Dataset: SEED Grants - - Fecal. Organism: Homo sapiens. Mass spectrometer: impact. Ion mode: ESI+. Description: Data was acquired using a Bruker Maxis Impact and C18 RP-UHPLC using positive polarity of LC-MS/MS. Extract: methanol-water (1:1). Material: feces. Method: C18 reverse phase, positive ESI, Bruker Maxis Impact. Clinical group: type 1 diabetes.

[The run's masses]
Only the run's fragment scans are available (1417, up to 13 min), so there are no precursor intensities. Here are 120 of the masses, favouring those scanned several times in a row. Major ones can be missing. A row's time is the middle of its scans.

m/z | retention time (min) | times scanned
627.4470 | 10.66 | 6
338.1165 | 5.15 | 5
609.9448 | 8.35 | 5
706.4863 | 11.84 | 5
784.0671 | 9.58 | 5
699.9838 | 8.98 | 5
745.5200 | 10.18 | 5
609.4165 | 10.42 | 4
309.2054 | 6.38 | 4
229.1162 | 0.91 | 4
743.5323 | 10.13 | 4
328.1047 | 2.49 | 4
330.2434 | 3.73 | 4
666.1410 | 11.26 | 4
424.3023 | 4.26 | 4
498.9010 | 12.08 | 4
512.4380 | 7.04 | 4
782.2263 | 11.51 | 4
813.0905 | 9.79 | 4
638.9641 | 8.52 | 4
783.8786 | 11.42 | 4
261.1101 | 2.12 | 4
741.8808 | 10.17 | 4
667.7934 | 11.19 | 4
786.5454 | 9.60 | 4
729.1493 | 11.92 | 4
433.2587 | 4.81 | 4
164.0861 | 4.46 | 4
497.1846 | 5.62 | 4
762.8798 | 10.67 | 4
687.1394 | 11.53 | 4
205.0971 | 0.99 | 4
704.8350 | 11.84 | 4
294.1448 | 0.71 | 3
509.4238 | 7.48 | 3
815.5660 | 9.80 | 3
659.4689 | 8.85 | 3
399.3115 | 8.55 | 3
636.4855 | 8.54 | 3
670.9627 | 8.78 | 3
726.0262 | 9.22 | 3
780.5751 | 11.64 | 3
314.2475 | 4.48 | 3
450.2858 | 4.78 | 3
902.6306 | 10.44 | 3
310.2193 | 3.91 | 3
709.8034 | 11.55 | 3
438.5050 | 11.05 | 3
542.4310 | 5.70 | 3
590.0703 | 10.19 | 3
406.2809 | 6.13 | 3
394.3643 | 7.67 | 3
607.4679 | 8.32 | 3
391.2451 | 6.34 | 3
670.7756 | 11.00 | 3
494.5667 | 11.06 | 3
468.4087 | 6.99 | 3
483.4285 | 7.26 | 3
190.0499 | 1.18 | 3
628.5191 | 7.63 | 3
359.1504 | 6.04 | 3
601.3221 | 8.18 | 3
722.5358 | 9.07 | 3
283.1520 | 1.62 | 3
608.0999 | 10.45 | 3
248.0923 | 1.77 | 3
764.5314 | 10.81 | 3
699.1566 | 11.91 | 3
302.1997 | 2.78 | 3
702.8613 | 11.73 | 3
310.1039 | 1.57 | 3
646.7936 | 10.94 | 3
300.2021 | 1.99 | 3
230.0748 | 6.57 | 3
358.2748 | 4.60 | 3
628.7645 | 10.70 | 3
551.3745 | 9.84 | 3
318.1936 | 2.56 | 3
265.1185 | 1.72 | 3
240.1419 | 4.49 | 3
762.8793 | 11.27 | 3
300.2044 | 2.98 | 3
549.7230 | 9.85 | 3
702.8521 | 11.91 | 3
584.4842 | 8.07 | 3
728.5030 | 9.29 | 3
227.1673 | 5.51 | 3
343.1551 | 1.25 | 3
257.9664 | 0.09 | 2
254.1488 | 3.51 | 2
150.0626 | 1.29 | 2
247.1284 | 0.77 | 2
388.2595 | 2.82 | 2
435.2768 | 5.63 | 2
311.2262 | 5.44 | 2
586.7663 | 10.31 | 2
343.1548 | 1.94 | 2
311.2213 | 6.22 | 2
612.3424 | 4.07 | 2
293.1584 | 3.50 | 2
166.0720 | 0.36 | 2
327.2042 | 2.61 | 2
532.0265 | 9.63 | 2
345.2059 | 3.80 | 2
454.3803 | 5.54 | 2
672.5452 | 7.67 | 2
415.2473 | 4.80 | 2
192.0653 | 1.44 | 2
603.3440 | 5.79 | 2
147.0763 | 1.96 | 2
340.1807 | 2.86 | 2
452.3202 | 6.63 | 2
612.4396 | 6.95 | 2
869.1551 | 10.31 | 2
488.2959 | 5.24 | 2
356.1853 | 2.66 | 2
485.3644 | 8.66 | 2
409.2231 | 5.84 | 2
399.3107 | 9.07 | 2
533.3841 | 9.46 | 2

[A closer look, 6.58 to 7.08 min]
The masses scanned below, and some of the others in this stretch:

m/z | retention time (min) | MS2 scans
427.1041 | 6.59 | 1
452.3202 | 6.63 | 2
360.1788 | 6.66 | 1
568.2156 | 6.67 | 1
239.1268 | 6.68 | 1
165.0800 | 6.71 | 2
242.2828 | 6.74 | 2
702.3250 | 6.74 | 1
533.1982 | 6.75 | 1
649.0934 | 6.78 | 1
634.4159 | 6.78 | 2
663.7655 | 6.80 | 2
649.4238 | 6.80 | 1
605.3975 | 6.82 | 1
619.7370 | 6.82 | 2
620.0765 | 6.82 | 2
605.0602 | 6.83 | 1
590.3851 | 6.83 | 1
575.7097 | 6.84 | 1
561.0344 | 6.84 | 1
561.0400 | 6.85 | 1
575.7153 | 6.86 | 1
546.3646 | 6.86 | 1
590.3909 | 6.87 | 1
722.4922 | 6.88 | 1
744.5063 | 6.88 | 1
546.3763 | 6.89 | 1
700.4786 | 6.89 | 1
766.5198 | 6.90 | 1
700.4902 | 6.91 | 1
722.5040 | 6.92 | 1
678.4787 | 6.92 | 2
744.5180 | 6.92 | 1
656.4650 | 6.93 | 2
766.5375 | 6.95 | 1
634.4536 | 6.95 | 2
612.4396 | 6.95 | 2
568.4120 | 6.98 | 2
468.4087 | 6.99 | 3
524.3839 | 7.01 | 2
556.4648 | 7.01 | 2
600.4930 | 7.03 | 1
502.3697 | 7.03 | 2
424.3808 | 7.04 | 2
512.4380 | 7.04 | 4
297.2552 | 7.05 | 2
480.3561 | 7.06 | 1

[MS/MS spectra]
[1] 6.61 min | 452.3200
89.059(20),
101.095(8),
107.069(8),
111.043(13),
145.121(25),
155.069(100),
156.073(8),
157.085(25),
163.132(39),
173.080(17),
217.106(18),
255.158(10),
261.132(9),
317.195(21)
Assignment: [M+NH4]+ of C22H42O8; best candidate, uncertain: Bis[2-(2-butoxyethoxy)ethyl] hexandioate, CCCCOCCOCCOC(=O)CCCCC(=O)OCCOCCOCCCC. A better scan would help confirm this. Estimated probability 0.62.
Chance of each structure for C22H42O8 [M+NH4]+: Bis[2-(2-butoxyethoxy)ethyl] hexandioate, CCCCOCCOCCOC(=O)CCCCC(=O)OCCOCCOCCCC, p=0.62; bis[2-[2-(2-methylpropoxy)ethoxy]ethyl] hexanedioate, CC(C)COCCOCCOC(=O)CCCCC(=O)OCCOCCOCC(C)C, p=0.05; something else, p=0.33
Peak formulas, by exact mass: m/z 89.059 C4H9O2+; m/z 101.095 C6H13O+; m/z 107.069 C4H11O3+; m/z 111.043 C6H7O2+; m/z 145.121 C8H17O2+; m/z 155.069 C8H11O3+; m/z 157.085 C8H13O3+; m/z 163.132 C8H19O3+; m/z 173.080 C8H13O4+; m/z 217.106 C10H17O5+

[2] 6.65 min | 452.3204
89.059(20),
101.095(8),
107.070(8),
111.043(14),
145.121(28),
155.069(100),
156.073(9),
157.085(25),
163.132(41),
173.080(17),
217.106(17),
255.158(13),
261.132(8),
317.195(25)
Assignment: [M+NH4]+ of C22H42O8; best candidate, uncertain: Bis[2-(2-butoxyethoxy)ethyl] hexandioate, CCCCOCCOCCOC(=O)CCCCC(=O)OCCOCCOCCCC. Estimated probability 0.67.
Chance of each structure for C22H42O8 [M+NH4]+: Bis[2-(2-butoxyethoxy)ethyl] hexandioate, CCCCOCCOCCOC(=O)CCCCC(=O)OCCOCCOCCCC, p=0.67; bis[2-[2-(2-methylpropoxy)ethoxy]ethyl] hexanedioate, CC(C)COCCOCCOC(=O)CCCCC(=O)OCCOCCOCC(C)C, p=0.05; something else, p=0.28
Peak formulas, by exact mass: m/z 89.059 C4H9O2+; m/z 101.095 C6H13O+; m/z 107.070 C4H11O3+; m/z 111.043 C6H7O2+; m/z 145.121 C8H17O2+; m/z 155.069 C8H11O3+; m/z 157.085 C8H13O3+; m/z 163.132 C8H19O3+; m/z 173.080 C8H13O4+; m/z 217.106 C10H17O5+

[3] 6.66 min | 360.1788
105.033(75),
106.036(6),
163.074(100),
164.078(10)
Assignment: [M+NH4]+ of C20H22O5; best candidate, uncertain: Di(propylene glycol) dibenzoate, CC(COCC(C)OC(=O)c1ccccc1)OC(=O)c1ccccc1. Estimated probability 0.63.
Chance of each structure for C20H22O5 [M+NH4]+: Di(propylene glycol) dibenzoate, CC(COCC(C)OC(=O)c1ccccc1)OC(=O)c1ccccc1, p=0.63; 2-(2-benzoyloxypropoxy)propyl benzoate, CC(COC(=O)c1ccccc1)OCC(C)OC(=O)c1ccccc1, p=0.14; 2-(1-benzoyloxypropan-2-yloxy)propyl benzoate, CC(COC(=O)c1ccccc1)OC(C)COC(=O)c1ccccc1, p=0.06; 3-(3-benzoyloxypropoxy)propyl benzoate, O=C(OCCCOCCCOC(=O)c1ccccc1)c1ccccc1, p=0.04; something else, p=0.13
Peak formulas, by exact mass: m/z 105.033 C7H5O+; m/z 163.074 C10H11O2+

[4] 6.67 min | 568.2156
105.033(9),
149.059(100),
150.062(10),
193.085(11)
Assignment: C30H34NO10+; most likely C30H30O10 as [M+NH4]+. No structure assigned. Estimated probability 0.99.
Chance of each structure for C30H30O10 [M+NH4]+: O=C(OCCOCCOC(=O)c1ccccc1C(=O)OCCOCCOC(=O)c1ccccc1)c1ccccc1 (in silico), p=0.19; something else, p=0.81
Peak formulas, by exact mass: m/z 105.033 C7H5O+; m/z 149.059 C9H9O2+; m/z 193.085 C11H13O3+

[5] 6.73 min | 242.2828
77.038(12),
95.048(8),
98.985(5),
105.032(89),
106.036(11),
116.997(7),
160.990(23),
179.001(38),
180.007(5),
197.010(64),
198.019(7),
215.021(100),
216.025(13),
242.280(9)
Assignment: Ion formula probably C16H36N+. A better scan would help confirm this. Some main peaks are unassigned, so the spectrum may be mixed.

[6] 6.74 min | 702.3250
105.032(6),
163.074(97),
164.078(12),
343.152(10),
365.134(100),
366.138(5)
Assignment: Elutes with scan 3, and together they fit one molecule, C20H22O5, as [M+NH4]+ there and [2M+NH4]+ here. [2M+NH4]+ of C20H22O5; best candidate, uncertain: Di(propylene glycol) dibenzoate, CC(COCC(C)OC(=O)c1ccccc1)OC(=O)c1ccccc1. Estimated probability 0.56. Likely class: Benzene and substituted derivatives. Another ion of the same compound would help confirm this.
Peak formulas, by exact mass: m/z 105.032 C7H5O+; m/z 163.074 C10H11O2+; m/z 343.152 C20H23O5+

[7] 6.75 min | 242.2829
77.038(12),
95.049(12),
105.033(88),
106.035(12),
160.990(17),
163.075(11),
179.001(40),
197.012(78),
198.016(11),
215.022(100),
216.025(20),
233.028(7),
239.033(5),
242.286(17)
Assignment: Ion formula probably C16H36N+. A better scan would help confirm this. Some main peaks are unassigned, so the spectrum may be mixed.

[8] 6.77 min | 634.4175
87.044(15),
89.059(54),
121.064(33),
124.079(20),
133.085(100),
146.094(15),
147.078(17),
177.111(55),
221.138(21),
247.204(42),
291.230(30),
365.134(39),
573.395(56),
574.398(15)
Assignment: Fragments with one fitting formula: 89.059 C4H9O2+, 87.044 C4H7O2+. Commonly read as 89.059 (polyethylene glycol unit), though other structures fit. Tentative formulas, best first: C32H60NO11+, score 0.14. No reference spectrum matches.

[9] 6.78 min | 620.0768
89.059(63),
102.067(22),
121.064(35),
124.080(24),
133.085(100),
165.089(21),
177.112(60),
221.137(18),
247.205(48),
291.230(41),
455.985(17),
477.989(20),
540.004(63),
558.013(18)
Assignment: Fragments with one fitting formula: 89.059 C4H9O2+. Commonly read as 89.059 (polyethylene glycol unit), though other structures fit. No formula scored well. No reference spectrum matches.

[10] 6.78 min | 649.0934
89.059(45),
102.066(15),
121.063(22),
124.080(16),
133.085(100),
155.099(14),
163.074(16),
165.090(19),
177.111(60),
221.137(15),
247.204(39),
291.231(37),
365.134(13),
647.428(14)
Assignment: Fragments with one fitting formula: 89.059 C4H9O2+. Commonly read as 89.059 (polyethylene glycol unit), though other structures fit. No formula scored well. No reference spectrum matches.

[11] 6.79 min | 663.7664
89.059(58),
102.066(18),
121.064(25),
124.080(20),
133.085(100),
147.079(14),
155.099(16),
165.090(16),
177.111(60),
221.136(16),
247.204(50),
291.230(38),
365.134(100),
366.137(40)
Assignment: Fragments with one fitting formula: 89.059 C4H9O2+. Commonly read as 89.059 (polyethylene glycol unit), though other structures fit. No formula scored well. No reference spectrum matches.

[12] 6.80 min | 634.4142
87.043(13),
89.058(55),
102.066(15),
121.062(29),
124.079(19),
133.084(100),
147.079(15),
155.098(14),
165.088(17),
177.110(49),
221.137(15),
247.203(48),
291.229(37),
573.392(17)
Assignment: Fragments with one fitting formula: 89.058 C4H9O2+, 87.043 C4H7O2+. Commonly read as 89.058 (polyethylene glycol unit), though other structures fit. No formula scored well. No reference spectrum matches.

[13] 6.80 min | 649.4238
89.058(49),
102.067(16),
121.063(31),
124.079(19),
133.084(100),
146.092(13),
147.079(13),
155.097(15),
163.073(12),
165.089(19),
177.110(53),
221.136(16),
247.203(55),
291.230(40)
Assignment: Fragments with one fitting formula: 89.058 C4H9O2+. Commonly read as 89.058 (polyethylene glycol unit), though other structures fit. No formula scored well. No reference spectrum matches.

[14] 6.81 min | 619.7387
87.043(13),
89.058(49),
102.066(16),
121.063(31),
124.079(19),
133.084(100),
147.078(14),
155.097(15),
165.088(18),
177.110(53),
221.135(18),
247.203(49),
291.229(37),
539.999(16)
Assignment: Fragments with one fitting formula: 89.058 C4H9O2+, 87.043 C4H7O2+. Commonly read as 89.058 (polyethylene glycol unit), though other structures fit. No formula scored well. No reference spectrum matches.

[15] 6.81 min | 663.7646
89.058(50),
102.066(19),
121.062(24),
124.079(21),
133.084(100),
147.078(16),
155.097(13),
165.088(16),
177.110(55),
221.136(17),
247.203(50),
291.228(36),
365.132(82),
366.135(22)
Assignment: Fragments with one fitting formula: 89.058 C4H9O2+. Commonly read as 89.058 (polyethylene glycol unit), though other structures fit. No formula scored well. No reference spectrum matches.

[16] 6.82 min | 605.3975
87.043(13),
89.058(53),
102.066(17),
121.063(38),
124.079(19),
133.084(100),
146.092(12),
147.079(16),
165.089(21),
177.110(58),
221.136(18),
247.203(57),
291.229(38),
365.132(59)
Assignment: Fragments with one fitting formula: 89.058 C4H9O2+, 87.043 C4H7O2+. Commonly read as 89.058 (polyethylene glycol unit), though other structures fit. No formula scored well. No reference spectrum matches.

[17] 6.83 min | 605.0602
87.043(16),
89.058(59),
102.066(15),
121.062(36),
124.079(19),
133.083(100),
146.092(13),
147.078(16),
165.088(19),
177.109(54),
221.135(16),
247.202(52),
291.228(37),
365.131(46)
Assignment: Fragments with one fitting formula: 89.058 C4H9O2+, 87.043 C4H7O2+. Commonly read as 89.058 (polyethylene glycol unit), though other structures fit. No formula scored well. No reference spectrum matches.

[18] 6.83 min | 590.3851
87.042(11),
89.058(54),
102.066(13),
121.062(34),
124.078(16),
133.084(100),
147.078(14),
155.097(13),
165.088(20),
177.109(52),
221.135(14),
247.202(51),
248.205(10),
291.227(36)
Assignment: Fragments with one fitting formula: 89.058 C4H9O2+, 87.042 C4H7O2+. Commonly read as 89.058 (polyethylene glycol unit), though other structures fit. No formula scored well. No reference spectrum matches.

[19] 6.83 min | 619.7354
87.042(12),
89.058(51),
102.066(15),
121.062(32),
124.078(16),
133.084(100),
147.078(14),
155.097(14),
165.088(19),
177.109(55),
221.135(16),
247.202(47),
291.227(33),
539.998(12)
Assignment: Fragments with one fitting formula: 89.058 C4H9O2+, 87.042 C4H7O2+. Commonly read as 89.058 (polyethylene glycol unit), though other structures fit. No formula scored well. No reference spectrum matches.

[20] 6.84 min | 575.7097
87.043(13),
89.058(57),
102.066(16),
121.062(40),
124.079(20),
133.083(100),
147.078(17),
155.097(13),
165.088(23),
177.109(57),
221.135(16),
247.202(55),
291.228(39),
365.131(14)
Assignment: Fragments with one fitting formula: 89.058 C4H9O2+, 87.043 C4H7O2+. Commonly read as 89.058 (polyethylene glycol unit), though other structures fit. No formula scored well. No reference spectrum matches.

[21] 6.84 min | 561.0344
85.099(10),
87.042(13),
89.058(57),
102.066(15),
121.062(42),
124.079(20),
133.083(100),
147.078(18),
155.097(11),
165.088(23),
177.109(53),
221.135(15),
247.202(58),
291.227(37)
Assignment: Fragments with one fitting formula: 89.058 C4H9O2+, 87.042 C4H7O2+, 85.099 C6H13+. Commonly read as 89.058 (polyethylene glycol unit), though other structures fit. No formula scored well. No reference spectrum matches.

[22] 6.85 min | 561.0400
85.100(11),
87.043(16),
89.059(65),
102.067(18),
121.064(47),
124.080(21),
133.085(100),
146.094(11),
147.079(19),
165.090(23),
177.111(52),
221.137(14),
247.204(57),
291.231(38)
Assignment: Fragments with one fitting formula: 89.059 C4H9O2+, 87.043 C4H7O2+, 85.100 C6H13+. Commonly read as 89.059 (polyethylene glycol unit), though other structures fit. No formula scored well. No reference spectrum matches.

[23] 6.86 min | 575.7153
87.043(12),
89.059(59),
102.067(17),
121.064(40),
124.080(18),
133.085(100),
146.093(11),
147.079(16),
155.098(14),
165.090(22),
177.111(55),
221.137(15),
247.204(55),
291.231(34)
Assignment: Fragments with one fitting formula: 89.059 C4H9O2+, 87.043 C4H7O2+. Commonly read as 89.059 (polyethylene glycol unit), though other structures fit. No formula scored well. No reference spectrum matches.

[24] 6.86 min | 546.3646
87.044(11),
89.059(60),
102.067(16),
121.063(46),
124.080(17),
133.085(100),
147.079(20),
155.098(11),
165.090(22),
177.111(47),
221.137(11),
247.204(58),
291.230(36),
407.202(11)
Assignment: Tentative formulas, best first: C28H52NO9+, score 0.51. If C28H52NO9+: fragments: 291.230 C19H31O2+, 247.204 C17H27O+, 221.137 C10H21O5+, 177.111 C8H17O4+, 165.090 C10H13O2+, 147.079 C10H11O+, 133.085 C6H13O3+, 121.063 C8H9O+, 89.059 C4H9O2+, 87.044 C4H7O2+. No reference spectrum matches.

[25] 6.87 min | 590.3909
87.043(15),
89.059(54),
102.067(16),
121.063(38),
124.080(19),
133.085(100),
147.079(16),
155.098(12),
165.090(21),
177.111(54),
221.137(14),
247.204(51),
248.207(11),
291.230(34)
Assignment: Fragments with one fitting formula: 89.059 C4H9O2+, 87.043 C4H7O2+. Commonly read as 89.059 (polyethylene glycol unit), though other structures fit. No formula scored well. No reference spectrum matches.

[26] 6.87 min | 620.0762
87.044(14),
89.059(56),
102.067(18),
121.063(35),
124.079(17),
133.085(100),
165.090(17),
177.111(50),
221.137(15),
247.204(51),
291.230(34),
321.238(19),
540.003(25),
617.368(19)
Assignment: Fragments with one fitting formula: 89.059 C4H9O2+, 87.044 C4H7O2+. Commonly read as 89.059 (polyethylene glycol unit), though other structures fit. No formula scored well. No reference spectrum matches.

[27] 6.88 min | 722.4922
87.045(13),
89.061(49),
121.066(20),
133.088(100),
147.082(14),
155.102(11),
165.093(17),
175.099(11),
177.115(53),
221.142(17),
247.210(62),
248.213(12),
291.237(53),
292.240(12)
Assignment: Fragments with one fitting formula: 89.061 C4H9O2+, 87.045 C4H7O2+. Commonly read as 89.061 (polyethylene glycol unit), though other structures fit. No formula scored well. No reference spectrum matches.

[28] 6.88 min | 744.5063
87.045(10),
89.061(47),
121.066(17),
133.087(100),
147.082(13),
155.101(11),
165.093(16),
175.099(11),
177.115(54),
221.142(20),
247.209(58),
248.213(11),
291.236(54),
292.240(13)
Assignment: Fragments with one fitting formula: 89.061 C4H9O2+, 87.045 C4H7O2+. Commonly read as 89.061 (polyethylene glycol unit), though other structures fit. No formula scored well. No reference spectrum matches.

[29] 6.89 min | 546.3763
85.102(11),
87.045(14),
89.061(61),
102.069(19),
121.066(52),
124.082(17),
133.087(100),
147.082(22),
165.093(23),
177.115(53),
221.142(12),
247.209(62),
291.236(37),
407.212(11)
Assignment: Ion formula probably C26H57ClNO8+. This spectrum alone may not be enough to confirm it. Estimated probability 0.50.
Peak formulas, by exact mass: m/z 85.102 C6H13+; m/z 87.045 C4H7O2+; m/z 89.061 C4H9O2+; m/z 121.066 C8H9O+

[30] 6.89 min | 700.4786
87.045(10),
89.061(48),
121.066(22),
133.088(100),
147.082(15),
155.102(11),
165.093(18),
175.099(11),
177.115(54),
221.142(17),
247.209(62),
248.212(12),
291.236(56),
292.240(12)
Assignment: Fragments with one fitting formula: 89.061 C4H9O2+, 87.045 C4H7O2+. Commonly read as 89.061 (polyethylene glycol unit), though other structures fit. No formula scored well. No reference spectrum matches.

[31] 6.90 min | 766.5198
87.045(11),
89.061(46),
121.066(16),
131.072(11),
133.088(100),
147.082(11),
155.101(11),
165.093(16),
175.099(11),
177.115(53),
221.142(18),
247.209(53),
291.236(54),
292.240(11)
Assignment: Fragments with one fitting formula: 89.061 C4H9O2+, 87.045 C4H7O2+. Commonly read as 89.061 (polyethylene glycol unit), though other structures fit. No formula scored well. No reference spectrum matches.

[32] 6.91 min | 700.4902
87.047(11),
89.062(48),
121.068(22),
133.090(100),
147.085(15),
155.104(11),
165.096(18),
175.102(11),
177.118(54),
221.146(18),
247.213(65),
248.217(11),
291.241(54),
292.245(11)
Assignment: Ion formula probably C34H70NO13+. This spectrum alone may not be enough to confirm it.

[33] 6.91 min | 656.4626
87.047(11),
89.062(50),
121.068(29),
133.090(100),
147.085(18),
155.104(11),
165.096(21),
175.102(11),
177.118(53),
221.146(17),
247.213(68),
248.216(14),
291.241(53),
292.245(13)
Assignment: Ion formula probably C32H66NO12+. This spectrum alone may not be enough to confirm it.

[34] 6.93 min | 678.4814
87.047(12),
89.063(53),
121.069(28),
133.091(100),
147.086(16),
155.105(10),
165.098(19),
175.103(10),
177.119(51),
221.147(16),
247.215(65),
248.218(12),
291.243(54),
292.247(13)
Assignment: Ion formula probably C35H68NO11+. This spectrum alone may not be enough to confirm it. Some main peaks are unassigned, so the spectrum may be mixed.

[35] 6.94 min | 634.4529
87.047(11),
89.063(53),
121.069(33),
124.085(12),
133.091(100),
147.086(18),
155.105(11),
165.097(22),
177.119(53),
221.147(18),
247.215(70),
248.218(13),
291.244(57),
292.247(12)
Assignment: Composition C33H64NO10+; not identified further. Some main peaks are unassigned, so the spectrum may be mixed.

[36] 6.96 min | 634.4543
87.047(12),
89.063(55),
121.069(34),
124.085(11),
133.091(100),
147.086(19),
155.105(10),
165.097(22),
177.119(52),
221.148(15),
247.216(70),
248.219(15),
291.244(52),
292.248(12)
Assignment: Composition C33H64NO10+; not identified further. Some main peaks are unassigned, so the spectrum may be mixed.

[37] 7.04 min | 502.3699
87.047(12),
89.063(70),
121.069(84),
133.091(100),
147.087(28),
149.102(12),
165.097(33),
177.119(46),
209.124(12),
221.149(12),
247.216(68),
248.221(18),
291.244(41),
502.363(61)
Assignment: Ion formula probably C27H52NO7+. This spectrum alone may not be enough to confirm it.

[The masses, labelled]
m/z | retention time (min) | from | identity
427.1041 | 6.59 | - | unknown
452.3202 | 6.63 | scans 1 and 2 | tentatively Bis[2-(2-butoxyethoxy)ethyl] hexandioate, C22H42O8 [M+NH4]+, usually a lab contaminant
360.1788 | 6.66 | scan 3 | tentatively Di(propylene glycol) dibenzoate, C20H22O5 [M+NH4]+, usually a lab contaminant
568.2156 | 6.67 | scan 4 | probably C30H30O10 [M+NH4]+
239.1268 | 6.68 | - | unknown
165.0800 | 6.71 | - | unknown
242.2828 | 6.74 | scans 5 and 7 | tentatively C16H36N+ (the spectrum may be mixed)
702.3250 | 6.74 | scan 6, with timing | probably [2M+NH4]+ of the molecule that gives 360.1788 (tentatively Di(propylene glycol) dibenzoate), usually a lab contaminant
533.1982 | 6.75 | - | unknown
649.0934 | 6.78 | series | probably an ethoxylated polymer, one of a series with steps of C2H4O
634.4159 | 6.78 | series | probably an ethoxylated polymer, one of a series with steps of C2H4O
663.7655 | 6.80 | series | probably an ethoxylated polymer, one of a series with steps of C2H4O
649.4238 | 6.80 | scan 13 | unknown
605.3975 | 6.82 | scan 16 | unknown
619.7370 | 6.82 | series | probably an ethoxylated polymer, one of a series with steps of C2H4O
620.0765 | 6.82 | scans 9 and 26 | unknown
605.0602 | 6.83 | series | probably an ethoxylated polymer, one of a series with steps of C2H4O
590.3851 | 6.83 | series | probably an ethoxylated polymer, one of a series with steps of C2H4O
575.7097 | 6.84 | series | probably an ethoxylated polymer, one of a series with steps of C2H4O
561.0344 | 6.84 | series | probably an ethoxylated polymer, one of a series with steps of C2H4O
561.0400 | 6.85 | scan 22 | unknown
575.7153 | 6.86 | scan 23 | unknown
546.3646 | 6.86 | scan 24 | unknown
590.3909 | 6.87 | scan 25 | unknown
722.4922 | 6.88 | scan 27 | unknown
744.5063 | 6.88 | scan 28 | unknown
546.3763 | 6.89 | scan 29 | tentatively C26H57ClNO8+
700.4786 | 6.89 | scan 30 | unknown
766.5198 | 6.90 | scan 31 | unknown
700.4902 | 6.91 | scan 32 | tentatively C34H70NO13+, in a PEG-type series, so probably a contaminant
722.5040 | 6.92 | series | probably an ethoxylated polymer, one of a series with steps of C2H4O
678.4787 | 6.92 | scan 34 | tentatively C35H68NO11+ (the spectrum may be mixed), in a PEG-type series, so probably a contaminant
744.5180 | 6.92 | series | probably an ethoxylated polymer, one of a series with steps of C2H4O
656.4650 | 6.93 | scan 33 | tentatively C32H66NO12+, in a PEG-type series, so probably a contaminant
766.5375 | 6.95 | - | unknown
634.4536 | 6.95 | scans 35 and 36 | probably C33H64NO10+ (the spectrum may be mixed), in a PEG-type series, so probably a contaminant
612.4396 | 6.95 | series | probably an ethoxylated polymer, one of a series with steps of C2H4O
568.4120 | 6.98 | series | probably an ethoxylated polymer, one of a series with steps of C2H4O
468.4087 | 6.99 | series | probably an ethoxylated polymer, one of a series with steps of C2H4O
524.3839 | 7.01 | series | probably an ethoxylated polymer, one of a series with steps of C2H4O
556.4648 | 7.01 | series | probably an ethoxylated polymer, one of a series with steps of C2H4O
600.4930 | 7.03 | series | probably an ethoxylated polymer, one of a series with steps of C2H4O
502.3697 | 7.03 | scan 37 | tentatively C27H52NO7+
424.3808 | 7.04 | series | probably an ethoxylated polymer, one of a series with steps of C2H4O
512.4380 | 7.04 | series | probably an ethoxylated polymer, one of a series with steps of C2H4O
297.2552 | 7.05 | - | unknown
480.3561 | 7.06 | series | probably an ethoxylated polymer, one of a series with steps of C2H4O

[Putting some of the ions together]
- At 6.66 min, 2 masses probably come from one molecule, tentatively Di(propylene glycol) dibenzoate (C20H22O5), usually a lab contaminant: 360.1788 [M+NH4]+ and 702.3250 [2M+NH4]+.